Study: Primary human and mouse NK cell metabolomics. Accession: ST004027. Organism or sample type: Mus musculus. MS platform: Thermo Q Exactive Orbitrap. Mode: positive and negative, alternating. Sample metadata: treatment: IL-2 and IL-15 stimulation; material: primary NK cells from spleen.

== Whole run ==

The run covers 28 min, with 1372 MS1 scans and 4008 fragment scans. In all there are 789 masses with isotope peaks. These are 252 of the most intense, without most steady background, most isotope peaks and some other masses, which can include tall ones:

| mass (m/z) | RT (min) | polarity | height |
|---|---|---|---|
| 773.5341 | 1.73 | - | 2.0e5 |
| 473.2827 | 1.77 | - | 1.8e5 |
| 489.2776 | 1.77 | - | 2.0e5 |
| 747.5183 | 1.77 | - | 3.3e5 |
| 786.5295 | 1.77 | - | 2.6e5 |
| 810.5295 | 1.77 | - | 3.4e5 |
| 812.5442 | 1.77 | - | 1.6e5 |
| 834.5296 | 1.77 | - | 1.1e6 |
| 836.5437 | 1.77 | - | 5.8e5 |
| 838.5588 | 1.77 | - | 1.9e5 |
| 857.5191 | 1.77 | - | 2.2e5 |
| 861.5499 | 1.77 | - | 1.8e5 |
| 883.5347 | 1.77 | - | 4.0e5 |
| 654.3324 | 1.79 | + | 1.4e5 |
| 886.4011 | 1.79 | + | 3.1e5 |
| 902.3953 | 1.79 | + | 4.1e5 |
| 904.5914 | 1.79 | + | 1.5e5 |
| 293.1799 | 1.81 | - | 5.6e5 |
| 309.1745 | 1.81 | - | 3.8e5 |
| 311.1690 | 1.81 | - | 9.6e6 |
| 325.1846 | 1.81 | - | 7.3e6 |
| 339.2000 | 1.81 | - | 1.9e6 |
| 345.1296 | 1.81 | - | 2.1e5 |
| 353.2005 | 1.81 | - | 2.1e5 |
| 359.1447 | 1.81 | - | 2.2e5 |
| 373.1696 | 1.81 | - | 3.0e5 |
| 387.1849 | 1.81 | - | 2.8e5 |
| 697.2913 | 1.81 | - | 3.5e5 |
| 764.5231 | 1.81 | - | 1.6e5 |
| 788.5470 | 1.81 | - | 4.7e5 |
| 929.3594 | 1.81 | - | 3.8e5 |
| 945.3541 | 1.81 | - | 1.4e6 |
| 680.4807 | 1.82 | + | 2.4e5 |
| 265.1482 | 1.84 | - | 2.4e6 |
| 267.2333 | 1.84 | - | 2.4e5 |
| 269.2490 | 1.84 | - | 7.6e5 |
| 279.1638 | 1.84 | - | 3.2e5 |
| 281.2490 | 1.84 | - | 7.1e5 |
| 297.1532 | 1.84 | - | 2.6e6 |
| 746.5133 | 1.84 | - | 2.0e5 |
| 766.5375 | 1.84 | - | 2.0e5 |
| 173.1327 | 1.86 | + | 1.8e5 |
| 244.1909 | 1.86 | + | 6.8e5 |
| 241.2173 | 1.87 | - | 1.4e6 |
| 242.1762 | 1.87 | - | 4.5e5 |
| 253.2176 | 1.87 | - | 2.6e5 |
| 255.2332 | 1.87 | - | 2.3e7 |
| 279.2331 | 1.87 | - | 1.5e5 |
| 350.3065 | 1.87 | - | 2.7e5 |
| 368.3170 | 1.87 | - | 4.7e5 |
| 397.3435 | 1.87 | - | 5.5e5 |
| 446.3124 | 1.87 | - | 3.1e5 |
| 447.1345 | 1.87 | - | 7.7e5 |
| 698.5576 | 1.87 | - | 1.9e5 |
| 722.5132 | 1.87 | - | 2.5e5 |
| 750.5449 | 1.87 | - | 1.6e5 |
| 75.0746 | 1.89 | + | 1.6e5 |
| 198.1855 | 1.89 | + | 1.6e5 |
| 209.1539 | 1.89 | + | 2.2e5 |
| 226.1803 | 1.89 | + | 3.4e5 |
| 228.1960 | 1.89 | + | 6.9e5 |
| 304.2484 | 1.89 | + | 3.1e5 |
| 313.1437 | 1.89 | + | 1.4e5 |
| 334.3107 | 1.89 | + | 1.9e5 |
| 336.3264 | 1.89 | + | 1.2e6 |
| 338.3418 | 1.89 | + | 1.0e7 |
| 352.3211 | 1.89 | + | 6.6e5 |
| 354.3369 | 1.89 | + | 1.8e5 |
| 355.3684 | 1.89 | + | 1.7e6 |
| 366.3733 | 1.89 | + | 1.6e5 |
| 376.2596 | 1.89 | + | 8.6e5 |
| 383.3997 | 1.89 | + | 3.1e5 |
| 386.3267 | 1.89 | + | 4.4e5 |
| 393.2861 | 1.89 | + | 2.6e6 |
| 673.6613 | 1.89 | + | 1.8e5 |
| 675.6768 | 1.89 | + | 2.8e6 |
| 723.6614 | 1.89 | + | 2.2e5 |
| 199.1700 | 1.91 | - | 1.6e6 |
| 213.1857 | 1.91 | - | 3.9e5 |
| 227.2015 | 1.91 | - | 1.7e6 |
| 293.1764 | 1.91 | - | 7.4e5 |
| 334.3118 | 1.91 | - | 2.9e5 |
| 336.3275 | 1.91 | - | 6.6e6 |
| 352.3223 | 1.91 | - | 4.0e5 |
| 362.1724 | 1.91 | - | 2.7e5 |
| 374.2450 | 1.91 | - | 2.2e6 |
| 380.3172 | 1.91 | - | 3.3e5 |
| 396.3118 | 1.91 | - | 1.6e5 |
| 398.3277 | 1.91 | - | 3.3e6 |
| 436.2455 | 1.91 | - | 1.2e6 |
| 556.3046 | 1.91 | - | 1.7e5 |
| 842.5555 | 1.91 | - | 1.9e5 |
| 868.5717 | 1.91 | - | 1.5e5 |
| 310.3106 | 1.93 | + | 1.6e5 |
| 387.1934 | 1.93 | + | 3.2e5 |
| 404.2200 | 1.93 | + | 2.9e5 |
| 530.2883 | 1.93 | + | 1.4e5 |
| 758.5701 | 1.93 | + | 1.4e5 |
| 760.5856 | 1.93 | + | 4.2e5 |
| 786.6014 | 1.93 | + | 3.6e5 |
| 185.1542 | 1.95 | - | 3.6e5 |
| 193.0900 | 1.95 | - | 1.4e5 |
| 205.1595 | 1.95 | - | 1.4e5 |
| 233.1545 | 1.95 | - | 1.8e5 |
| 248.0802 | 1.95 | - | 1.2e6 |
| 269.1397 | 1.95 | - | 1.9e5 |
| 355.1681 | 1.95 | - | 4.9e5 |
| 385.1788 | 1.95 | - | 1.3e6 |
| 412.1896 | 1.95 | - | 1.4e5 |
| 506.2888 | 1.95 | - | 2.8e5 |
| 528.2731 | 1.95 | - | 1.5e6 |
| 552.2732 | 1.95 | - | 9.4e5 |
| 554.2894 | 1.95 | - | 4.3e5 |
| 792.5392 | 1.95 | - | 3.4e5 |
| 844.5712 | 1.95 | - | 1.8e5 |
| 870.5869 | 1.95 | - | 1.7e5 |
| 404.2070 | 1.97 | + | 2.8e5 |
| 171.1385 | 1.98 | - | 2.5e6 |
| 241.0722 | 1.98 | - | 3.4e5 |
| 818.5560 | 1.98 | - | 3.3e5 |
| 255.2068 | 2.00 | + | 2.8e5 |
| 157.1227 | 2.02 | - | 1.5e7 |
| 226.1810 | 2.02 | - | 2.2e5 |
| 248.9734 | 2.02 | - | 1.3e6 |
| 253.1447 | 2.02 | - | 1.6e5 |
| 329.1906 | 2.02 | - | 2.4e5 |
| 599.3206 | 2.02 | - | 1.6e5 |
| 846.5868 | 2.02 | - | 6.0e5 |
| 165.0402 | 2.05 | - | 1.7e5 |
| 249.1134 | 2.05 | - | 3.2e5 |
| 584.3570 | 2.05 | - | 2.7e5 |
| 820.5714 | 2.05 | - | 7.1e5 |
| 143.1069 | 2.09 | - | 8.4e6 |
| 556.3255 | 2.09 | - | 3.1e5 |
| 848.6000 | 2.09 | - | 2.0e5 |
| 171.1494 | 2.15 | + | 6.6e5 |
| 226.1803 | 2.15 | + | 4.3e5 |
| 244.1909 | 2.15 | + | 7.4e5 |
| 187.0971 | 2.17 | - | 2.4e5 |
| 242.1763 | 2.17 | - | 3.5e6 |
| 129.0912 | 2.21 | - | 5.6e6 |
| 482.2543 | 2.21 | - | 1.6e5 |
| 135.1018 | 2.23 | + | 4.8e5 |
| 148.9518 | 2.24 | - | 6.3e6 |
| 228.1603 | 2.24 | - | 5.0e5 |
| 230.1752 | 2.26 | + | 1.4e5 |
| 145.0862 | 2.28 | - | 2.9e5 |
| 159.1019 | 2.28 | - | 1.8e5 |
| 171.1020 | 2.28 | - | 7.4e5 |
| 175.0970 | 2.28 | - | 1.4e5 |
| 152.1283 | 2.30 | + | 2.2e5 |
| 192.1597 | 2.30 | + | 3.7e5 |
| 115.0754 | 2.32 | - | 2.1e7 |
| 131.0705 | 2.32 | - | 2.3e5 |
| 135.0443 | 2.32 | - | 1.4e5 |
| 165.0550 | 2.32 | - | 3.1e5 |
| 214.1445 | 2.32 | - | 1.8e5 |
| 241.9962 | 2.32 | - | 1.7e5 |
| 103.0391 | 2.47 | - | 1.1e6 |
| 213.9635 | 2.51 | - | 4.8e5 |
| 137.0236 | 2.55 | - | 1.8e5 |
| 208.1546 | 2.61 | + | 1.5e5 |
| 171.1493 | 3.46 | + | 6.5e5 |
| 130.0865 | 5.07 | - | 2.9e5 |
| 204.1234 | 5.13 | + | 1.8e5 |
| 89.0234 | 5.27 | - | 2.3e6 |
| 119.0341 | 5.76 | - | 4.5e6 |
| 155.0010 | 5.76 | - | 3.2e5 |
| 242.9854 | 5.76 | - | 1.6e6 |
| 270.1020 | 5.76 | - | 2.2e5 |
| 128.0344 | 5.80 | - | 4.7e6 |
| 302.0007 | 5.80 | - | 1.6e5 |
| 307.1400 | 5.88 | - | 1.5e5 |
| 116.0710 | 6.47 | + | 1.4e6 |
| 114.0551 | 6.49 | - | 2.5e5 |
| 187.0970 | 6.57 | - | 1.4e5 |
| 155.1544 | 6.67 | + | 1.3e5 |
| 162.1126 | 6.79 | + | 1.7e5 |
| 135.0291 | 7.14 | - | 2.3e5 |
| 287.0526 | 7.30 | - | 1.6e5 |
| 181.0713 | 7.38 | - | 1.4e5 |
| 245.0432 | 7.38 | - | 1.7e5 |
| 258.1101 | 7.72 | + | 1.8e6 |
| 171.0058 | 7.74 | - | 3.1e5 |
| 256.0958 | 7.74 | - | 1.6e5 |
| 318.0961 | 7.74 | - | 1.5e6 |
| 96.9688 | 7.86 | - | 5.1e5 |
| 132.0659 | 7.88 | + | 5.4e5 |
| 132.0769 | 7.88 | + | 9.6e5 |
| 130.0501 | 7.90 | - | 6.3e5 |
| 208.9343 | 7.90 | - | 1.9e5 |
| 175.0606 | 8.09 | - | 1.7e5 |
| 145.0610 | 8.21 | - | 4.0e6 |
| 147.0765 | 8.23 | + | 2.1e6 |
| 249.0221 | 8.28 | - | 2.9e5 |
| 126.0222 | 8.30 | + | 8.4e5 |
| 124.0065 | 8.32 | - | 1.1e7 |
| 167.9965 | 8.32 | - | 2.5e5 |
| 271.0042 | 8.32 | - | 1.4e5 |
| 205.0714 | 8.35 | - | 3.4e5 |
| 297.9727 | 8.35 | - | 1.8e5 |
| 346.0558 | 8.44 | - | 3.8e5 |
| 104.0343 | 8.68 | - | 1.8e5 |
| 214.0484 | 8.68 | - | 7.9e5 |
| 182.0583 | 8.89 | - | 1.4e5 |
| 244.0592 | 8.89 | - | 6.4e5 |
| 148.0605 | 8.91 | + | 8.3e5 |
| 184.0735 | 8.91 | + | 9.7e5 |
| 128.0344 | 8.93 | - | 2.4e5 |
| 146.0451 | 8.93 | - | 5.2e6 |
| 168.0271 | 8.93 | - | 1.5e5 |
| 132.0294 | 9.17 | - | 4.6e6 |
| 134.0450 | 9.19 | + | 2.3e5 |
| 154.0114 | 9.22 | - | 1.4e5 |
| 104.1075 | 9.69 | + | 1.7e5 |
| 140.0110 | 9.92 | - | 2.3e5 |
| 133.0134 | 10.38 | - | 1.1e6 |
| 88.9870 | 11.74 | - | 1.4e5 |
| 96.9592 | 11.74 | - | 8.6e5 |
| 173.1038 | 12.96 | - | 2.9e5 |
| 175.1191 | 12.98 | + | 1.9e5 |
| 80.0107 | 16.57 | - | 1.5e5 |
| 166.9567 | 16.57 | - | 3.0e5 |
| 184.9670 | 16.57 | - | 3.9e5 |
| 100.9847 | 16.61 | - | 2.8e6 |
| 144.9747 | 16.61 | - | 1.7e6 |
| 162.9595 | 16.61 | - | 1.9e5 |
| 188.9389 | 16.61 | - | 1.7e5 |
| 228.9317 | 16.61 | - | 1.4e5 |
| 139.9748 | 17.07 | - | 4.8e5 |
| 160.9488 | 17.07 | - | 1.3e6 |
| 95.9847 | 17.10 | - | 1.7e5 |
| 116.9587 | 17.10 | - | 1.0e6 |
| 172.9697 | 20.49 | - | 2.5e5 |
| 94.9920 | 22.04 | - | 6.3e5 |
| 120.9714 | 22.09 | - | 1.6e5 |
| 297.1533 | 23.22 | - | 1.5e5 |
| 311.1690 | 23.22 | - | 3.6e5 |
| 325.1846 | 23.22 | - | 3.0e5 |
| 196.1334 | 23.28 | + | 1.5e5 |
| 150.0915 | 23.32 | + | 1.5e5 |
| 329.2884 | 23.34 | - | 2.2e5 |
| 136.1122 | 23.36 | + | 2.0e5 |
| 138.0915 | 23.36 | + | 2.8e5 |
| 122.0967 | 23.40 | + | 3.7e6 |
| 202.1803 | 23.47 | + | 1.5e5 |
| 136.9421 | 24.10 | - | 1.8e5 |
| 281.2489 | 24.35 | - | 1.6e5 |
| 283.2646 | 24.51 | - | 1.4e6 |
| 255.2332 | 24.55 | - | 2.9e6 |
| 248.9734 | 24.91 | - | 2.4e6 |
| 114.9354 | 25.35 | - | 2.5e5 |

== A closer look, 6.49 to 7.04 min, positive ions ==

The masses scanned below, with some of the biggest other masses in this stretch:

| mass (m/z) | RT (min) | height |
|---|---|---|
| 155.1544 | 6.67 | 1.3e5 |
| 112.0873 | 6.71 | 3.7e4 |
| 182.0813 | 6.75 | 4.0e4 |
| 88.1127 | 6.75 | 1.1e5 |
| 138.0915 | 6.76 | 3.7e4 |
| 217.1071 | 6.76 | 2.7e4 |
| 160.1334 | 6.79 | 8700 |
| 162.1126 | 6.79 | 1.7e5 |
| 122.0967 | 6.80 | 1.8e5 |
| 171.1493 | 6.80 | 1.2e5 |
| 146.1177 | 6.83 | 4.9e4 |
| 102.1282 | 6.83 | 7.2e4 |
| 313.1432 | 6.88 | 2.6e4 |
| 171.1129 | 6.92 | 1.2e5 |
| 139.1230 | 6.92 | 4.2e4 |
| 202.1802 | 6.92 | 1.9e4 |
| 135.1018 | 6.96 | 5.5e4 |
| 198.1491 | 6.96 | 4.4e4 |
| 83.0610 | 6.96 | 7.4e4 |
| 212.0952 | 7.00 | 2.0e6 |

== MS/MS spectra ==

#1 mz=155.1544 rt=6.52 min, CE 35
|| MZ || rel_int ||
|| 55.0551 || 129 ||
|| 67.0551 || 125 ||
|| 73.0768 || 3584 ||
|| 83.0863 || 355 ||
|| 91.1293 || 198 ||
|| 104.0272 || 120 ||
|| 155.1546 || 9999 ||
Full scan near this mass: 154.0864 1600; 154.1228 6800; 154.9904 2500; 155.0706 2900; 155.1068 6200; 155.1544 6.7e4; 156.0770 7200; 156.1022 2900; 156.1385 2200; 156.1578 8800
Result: Composition C9H19N2+; not identified further.
Peak formulas, by exact mass:
- 73.0768 C3H9N2+ loss of C6H10
- 83.0863 C6H11+ loss of C3H8N2
- 155.1546 C9H19N2+ (precursor)

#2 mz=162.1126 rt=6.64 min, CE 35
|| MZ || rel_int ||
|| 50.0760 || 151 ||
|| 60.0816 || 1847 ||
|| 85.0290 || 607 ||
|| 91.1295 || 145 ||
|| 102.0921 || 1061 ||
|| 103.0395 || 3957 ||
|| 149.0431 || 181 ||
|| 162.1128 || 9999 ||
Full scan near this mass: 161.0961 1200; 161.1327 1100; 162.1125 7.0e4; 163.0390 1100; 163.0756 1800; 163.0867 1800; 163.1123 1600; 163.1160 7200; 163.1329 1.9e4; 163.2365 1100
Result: Composition C7H16NO3+; not identified further.
Peak formulas, by exact mass:
- 60.0816 C3H10N+
- 85.0290 C4H5O2+
- 102.0921 C5H12NO+ loss of C2H4O2
- 103.0395 C4H7O3+ loss of C3H9N
- 162.1128 C7H16NO3+ (precursor)

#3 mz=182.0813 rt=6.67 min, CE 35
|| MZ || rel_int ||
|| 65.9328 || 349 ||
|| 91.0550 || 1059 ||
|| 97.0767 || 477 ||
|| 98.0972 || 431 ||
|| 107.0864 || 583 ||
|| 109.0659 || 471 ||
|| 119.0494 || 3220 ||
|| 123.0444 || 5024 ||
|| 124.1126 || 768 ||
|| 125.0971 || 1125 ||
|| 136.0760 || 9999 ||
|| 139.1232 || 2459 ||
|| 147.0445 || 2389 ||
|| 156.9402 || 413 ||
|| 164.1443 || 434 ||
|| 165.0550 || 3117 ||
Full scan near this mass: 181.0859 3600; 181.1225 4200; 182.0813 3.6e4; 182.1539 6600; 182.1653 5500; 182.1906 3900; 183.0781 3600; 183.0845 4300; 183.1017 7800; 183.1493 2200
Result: Neutral formula C9H11NO3 ([M+H]+); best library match Tyrosine, SMILES NC(Cc1ccc(O)cc1)C(=O)O.
Peak formulas, by exact mass:
- 91.0550 C7H7+ loss of C2H5NO3
- 119.0494 C8H7O+ loss of CH5NO2
- 123.0444 C7H7O2+ loss of C2H5NO
- 136.0760 C8H10NO+ loss of CH2O2
- 147.0445 C9H7O2+ loss of H2O + NH3
- 165.0550 C9H9O3+ loss of NH3

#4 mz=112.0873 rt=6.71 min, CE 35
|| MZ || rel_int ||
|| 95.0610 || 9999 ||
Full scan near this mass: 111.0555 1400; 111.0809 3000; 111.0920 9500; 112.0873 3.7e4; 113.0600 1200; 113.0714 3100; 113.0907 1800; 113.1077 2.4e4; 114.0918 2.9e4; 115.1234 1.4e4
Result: Ion C5H10N3+, likely [M+H]+ of C5H9N3; structure open. A better scan would help confirm this.
Candidates for C5H9N3 [M+H]+, with the chance of each:
- 0.27 Betazole, NCCc1ccn[nH]1
- 0.04 Histamine, NCCc1c[nH]cn1
- 0.03 2,5-dihydro-1H-pyrrole-2-carboximidamide, N=C(N)C1C=CCN1
- 0.66 other
Peak formulas, by exact mass:
- 95.0610 C5H7N2+ loss of NH3

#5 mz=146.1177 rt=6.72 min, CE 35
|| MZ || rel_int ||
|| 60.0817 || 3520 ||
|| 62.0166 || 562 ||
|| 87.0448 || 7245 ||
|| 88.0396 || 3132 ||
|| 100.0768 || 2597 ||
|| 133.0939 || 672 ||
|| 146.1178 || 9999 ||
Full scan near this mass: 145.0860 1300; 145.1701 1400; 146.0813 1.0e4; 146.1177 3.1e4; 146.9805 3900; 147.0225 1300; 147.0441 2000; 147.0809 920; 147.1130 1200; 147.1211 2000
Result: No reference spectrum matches. Candidate ion formulas, none certain: C7H16NO2+, score 0.85. If C7H16NO2+: fragment formulas: 100.0768 C5H10NO+, 88.0396 C3H6NO2+, 87.0448 C4H7O2+, 60.0817 C3H10N+. Precursor loses C2H6O to 100.0768, C3H9N to 87.0448.

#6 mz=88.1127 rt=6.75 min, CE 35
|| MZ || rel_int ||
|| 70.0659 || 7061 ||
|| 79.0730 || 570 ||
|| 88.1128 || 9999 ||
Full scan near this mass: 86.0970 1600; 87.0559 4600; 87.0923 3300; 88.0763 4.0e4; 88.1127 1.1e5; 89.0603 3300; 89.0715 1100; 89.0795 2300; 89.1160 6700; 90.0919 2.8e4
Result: Composition C5H14N+; not identified further. A better scan would help confirm this.

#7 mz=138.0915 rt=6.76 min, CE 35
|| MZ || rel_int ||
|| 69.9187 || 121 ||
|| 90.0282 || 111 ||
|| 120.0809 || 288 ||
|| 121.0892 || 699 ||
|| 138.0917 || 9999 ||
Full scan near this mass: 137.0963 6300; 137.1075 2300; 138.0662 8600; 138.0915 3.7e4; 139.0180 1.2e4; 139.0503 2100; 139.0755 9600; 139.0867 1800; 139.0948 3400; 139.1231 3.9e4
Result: Ion C8H12NO+, likely [M+H]+ of C8H11NO; structure open.
Candidates for C8H11NO [M+H]+, with the chance of each:
- 0.08 N-methyl-N-(2-methylphenyl)hydroxylamine, Cc1ccccc1N(C)O
- 0.06 N-(2,6-dimethylphenyl)hydroxylamine, Cc1cccc(C)c1NO
- 0.86 other
Peak formulas, by exact mass:
- 120.0809 C8H10N+ loss of H2O
- 138.0917 C8H12NO+ (precursor)

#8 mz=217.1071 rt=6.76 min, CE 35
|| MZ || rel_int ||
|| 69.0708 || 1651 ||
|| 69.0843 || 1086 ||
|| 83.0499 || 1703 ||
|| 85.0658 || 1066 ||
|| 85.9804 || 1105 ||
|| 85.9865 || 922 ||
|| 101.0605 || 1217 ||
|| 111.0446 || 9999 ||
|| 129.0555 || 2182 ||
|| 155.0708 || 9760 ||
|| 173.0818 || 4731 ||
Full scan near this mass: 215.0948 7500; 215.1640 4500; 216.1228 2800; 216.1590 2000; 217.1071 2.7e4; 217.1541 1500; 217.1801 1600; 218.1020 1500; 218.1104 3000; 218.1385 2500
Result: Tentatively Lactone G (AA-DEG), O=C1CCCCC(=O)OCCOCCO1 or a related isomer (C10H16O5, [M+H]+).
Candidates for C10H16O5 [M+H]+, with the chance of each:
- 0.30 Lactone G (AA-DEG), O=C1CCCCC(=O)OCCOCCO1
- 0.70 other
Peak formulas, by exact mass:
- 69.0708 C5H9+
- 83.0499 C5H7O+
- 85.0658 C5H9O+
- 101.0605 C5H9O2+
- 111.0446 C6H7O2+
- 129.0555 C6H9O3+ loss of C4H8O2
- 155.0708 C8H11O3+ loss of C2H6O2
- 173.0818 C8H13O4+ loss of C2H4O

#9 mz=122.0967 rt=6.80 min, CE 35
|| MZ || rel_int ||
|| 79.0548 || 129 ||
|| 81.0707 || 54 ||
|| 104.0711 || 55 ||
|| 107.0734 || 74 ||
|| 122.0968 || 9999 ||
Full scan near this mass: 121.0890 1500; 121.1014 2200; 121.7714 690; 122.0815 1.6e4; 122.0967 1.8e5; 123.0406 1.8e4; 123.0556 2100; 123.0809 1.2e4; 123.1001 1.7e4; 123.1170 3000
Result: Composition C8H12N+; not identified further.
Peak formulas, by exact mass:
- 79.0548 C6H7+ loss of C2H5N
- 81.0707 C6H9+ loss of C2H3N
- 122.0968 C8H12N+ (precursor)

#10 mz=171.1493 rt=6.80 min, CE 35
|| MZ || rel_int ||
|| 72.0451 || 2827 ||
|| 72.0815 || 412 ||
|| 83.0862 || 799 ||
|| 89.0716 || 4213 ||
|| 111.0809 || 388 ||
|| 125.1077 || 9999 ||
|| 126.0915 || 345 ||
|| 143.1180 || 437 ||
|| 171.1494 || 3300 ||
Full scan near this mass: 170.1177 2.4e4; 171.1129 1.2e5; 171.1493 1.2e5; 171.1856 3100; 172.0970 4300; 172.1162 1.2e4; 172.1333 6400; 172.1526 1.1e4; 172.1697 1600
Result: Ion C9H19N2O+, likely [M+H]+ of C9H18N2O; structure open. The spectrum may be mixed.
Peak formulas, by exact mass:
- 72.0451 C3H6NO+ loss of C6H13N
- 72.0815 C4H10N+ loss of C5H9NO
- 83.0862 C6H11+ loss of C3H8N2O
- 89.0716 C3H9N2O+ loss of C6H10
- 125.1077 C7H13N2+ loss of C2H6O
- 143.1180 C7H15N2O+ loss of C2H4
- 171.1494 C9H19N2O+ (precursor)

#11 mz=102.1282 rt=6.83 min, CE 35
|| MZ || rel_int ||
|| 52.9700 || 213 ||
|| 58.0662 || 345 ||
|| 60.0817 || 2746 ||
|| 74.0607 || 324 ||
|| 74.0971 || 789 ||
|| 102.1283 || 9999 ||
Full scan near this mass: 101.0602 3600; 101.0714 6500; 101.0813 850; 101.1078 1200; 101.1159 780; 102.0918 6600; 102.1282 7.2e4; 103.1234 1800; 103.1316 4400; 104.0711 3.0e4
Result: Composition C6H16N+; not identified further. Likely class: Organonitrogen compounds.
Peak formulas, by exact mass:
- 58.0662 C3H8N+ loss of C3H8
- 60.0817 C3H10N+ loss of C3H6
- 74.0971 C4H12N+ loss of C2H4
- 102.1283 C6H16N+ (precursor)

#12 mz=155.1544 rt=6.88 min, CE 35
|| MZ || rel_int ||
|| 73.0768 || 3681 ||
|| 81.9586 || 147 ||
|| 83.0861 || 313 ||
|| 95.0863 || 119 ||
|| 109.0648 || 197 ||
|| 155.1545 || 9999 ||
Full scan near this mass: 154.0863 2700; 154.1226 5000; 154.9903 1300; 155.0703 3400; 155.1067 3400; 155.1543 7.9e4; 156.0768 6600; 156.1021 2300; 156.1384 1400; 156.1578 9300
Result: Ion C9H19N2+, likely [M+H]+ of C9H18N2; structure open.
Peak formulas, by exact mass:
- 73.0768 C3H9N2+ loss of C6H10
- 83.0861 C6H11+ loss of C3H8N2
- 155.1545 C9H19N2+ (precursor)

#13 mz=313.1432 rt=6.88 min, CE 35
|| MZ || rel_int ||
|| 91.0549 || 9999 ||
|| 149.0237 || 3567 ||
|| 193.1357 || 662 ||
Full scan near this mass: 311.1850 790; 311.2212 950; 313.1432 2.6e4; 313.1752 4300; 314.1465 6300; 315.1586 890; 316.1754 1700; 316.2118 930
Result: [M+H]+ of C19H20O4; probably Benzyl butyl phthalate, CCCCOC(=O)c1ccccc1C(=O)OCc1ccccc1 or a near isomer.
Peak formulas, by exact mass:
- 91.0549 C7H7+
- 149.0237 C8H5O3+

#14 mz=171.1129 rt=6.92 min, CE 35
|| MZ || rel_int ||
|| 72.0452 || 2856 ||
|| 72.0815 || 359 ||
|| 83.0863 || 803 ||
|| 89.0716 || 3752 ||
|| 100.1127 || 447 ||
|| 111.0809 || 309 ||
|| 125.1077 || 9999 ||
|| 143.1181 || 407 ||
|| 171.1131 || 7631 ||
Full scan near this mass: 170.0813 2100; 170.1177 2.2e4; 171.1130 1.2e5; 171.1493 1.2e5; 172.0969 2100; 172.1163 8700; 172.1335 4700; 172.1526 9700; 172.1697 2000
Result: Ion C8H15N2O2+, likely [M+H]+ of C8H14N2O2; structure open. Likely class: Carboxylic acids and derivatives. The spectrum may be mixed.
Peak formulas, by exact mass:
- 72.0452 C3H6NO+ loss of C5H9NO
- 83.0863 C6H11+ loss of C2H4N2O2
- 89.0716 C3H9N2O+ loss of C5H6O
- 100.1127 C6H14N+ loss of C2HNO2
- 125.1077 C7H13N2+ loss of CH2O2
- 143.1181 C7H15N2O+ loss of CO
- 171.1131 C8H15N2O2+ (precursor)

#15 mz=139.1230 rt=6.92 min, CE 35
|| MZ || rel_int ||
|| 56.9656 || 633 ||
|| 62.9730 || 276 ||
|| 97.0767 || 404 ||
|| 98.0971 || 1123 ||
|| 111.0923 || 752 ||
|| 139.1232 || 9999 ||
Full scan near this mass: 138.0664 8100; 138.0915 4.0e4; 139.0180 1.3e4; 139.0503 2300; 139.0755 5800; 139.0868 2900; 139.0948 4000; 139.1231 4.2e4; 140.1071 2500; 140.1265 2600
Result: Composition C8H15N2+; not identified further.
Peak formulas, by exact mass:
- 97.0767 C5H9N2+ loss of C3H6
- 98.0971 C6H12N+ loss of C2H3N
- 111.0923 C6H11N2+ loss of C2H4
- 139.1232 C8H15N2+ (precursor)

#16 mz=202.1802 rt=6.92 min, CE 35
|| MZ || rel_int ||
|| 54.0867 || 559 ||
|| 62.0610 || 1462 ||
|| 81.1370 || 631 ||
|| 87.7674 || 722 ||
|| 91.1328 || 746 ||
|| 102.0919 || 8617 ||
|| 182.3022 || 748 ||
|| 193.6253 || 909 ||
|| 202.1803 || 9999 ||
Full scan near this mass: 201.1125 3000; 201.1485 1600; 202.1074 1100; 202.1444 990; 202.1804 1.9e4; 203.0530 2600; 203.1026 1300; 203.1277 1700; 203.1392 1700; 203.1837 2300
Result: Ion C11H24NO2+, likely [M+H]+ of C11H23NO2; structure open.
Peak formulas, by exact mass:
- 62.0610 C2H8NO+
- 102.0919 C5H12NO+
- 202.1803 C11H24NO2+ (precursor)

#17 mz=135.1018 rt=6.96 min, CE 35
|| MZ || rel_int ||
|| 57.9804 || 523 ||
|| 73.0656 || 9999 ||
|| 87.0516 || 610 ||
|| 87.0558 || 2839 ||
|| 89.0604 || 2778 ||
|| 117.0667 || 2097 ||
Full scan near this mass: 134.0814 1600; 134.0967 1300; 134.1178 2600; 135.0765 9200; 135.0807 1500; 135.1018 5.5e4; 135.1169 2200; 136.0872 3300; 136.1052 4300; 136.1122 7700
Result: Tentatively 2-(2-Ethoxyethoxy)ethanol, CCOCCOCCO or a related isomer (C6H14O3, [M+H]+). Likely class: Organooxygen compounds.
Candidates for C6H14O3 [M+H]+, with the chance of each:
- 0.45 2-(2-Ethoxyethoxy)ethanol, CCOCCOCCO
- 0.55 other
Peak formulas, by exact mass:
- 73.0656 C4H9O+ loss of C2H6O2
- 89.0604 C4H9O2+ loss of C2H6O

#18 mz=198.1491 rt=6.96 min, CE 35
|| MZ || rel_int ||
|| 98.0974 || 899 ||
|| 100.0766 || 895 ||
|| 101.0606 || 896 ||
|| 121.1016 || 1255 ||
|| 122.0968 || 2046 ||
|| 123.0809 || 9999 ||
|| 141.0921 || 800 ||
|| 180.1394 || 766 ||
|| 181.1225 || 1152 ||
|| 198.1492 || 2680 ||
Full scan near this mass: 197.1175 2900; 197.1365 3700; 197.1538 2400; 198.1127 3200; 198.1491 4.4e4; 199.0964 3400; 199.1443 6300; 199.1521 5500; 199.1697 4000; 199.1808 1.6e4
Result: Composition C11H20NO2+; not identified further.
Peak formulas, by exact mass:
- 98.0974 C6H12N+
- 100.0766 C5H10NO+ loss of C6H10O
- 101.0606 C5H9O2+ loss of C6H11N
- 121.1016 C9H13+ loss of C2H7NO2
- 122.0968 C8H12N+ loss of C3H8O2
- 123.0809 C8H11O+ loss of C3H9NO
- 141.0921 C8H13O2+ loss of C3H7N
- 180.1394 C11H18NO+ loss of H2O
- 181.1225 C11H17O2+ loss of NH3
- 198.1492 C11H20NO2+ (precursor)

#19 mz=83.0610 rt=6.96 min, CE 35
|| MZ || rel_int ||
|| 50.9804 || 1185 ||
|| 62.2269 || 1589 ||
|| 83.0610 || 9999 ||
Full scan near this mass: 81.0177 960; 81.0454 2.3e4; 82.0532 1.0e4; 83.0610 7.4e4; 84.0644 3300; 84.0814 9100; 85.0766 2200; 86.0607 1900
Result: Composition C4H7N2+; not identified further. May be an in-source fragment.

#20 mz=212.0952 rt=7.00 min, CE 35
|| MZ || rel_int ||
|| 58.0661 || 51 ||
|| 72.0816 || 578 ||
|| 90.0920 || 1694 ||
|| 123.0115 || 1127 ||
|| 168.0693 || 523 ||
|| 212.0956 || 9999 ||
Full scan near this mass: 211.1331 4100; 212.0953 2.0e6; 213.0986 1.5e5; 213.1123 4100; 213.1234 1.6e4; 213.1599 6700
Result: Composition C7H18NO4S+; not identified further.
Peak formulas, by exact mass:
- 72.0816 C4H10N+
- 90.0920 C4H12NO+
- 123.0115 C3H7O3S+ loss of C4H11NO
- 168.0693 C5H14NO3S+ loss of C2H4O
- 212.0956 C7H18NO4S+ (precursor)

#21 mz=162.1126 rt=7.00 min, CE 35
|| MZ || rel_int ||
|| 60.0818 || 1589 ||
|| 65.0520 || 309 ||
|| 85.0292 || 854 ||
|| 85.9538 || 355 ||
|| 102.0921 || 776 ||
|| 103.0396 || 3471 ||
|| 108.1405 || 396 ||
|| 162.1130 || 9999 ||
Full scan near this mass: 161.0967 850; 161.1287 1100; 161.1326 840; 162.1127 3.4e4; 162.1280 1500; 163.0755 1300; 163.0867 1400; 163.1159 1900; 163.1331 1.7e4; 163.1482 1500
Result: Composition C7H16NO3+; not identified further.
Peak formulas, by exact mass:
- 60.0818 C3H10N+
- 85.0292 C4H5O2+
- 102.0921 C5H12NO+ loss of C2H4O2
- 103.0396 C4H7O3+ loss of C3H9N
- 162.1130 C7H16NO3+ (precursor)

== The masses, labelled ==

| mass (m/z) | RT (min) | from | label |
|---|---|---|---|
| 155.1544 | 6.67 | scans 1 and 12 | probably C9H18N2 [M+H]+ |
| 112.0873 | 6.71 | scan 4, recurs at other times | probably C5H9N3 [M+H]+ (perhaps background, or a peak's tail) |
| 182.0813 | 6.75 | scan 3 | putatively Tyrosine, C9H11NO3 [M+H]+ |
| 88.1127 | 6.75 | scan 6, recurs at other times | probably C5H14N+ (perhaps background, or a peak's tail) |
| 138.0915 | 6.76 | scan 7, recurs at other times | probably C8H11NO [M+H]+ (perhaps background, or a peak's tail) |
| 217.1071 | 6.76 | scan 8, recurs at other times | tentatively Lactone G (AA-DEG) or an isomer, C10H16O5 [M+H]+, usually a lab contaminant (perhaps background, or a peak's tail) |
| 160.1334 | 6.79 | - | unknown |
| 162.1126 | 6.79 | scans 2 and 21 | C7H16NO3+ |
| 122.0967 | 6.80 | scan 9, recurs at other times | C8H12N+ (perhaps background, or a peak's tail) |
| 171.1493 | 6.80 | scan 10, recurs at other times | probably C9H18N2O [M+H]+ (the spectrum may be mixed) (perhaps background, or a peak's tail) |
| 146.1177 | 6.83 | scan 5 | unknown |
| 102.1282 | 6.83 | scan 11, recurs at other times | C6H16N+ (perhaps background, or a peak's tail) |
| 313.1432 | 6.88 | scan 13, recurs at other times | likely Benzyl butyl phthalate or an isomer, C19H20O4 [M+H]+, usually a lab contaminant (perhaps background, or a peak's tail) |
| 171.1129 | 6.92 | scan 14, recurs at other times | probably C8H14N2O2 [M+H]+ (the spectrum may be mixed) (perhaps background, or a peak's tail) |
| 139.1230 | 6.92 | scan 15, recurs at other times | C8H15N2+ (perhaps background, or a peak's tail) |
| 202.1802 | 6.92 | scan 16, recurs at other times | probably C11H23NO2 [M+H]+ (perhaps background, or a peak's tail) |
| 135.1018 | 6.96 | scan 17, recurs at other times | tentatively 2-(2-Ethoxyethoxy)ethanol or an isomer, C6H14O3 [M+H]+, usually a lab contaminant (perhaps background, or a peak's tail) |
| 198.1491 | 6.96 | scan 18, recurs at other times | C11H20NO2+ (perhaps background, or a peak's tail) |
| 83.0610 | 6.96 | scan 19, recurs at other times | probably C4H7N2+ (perhaps background, or a peak's tail) |
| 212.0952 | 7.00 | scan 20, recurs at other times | C7H18NO4S+ (perhaps background, or a peak's tail) |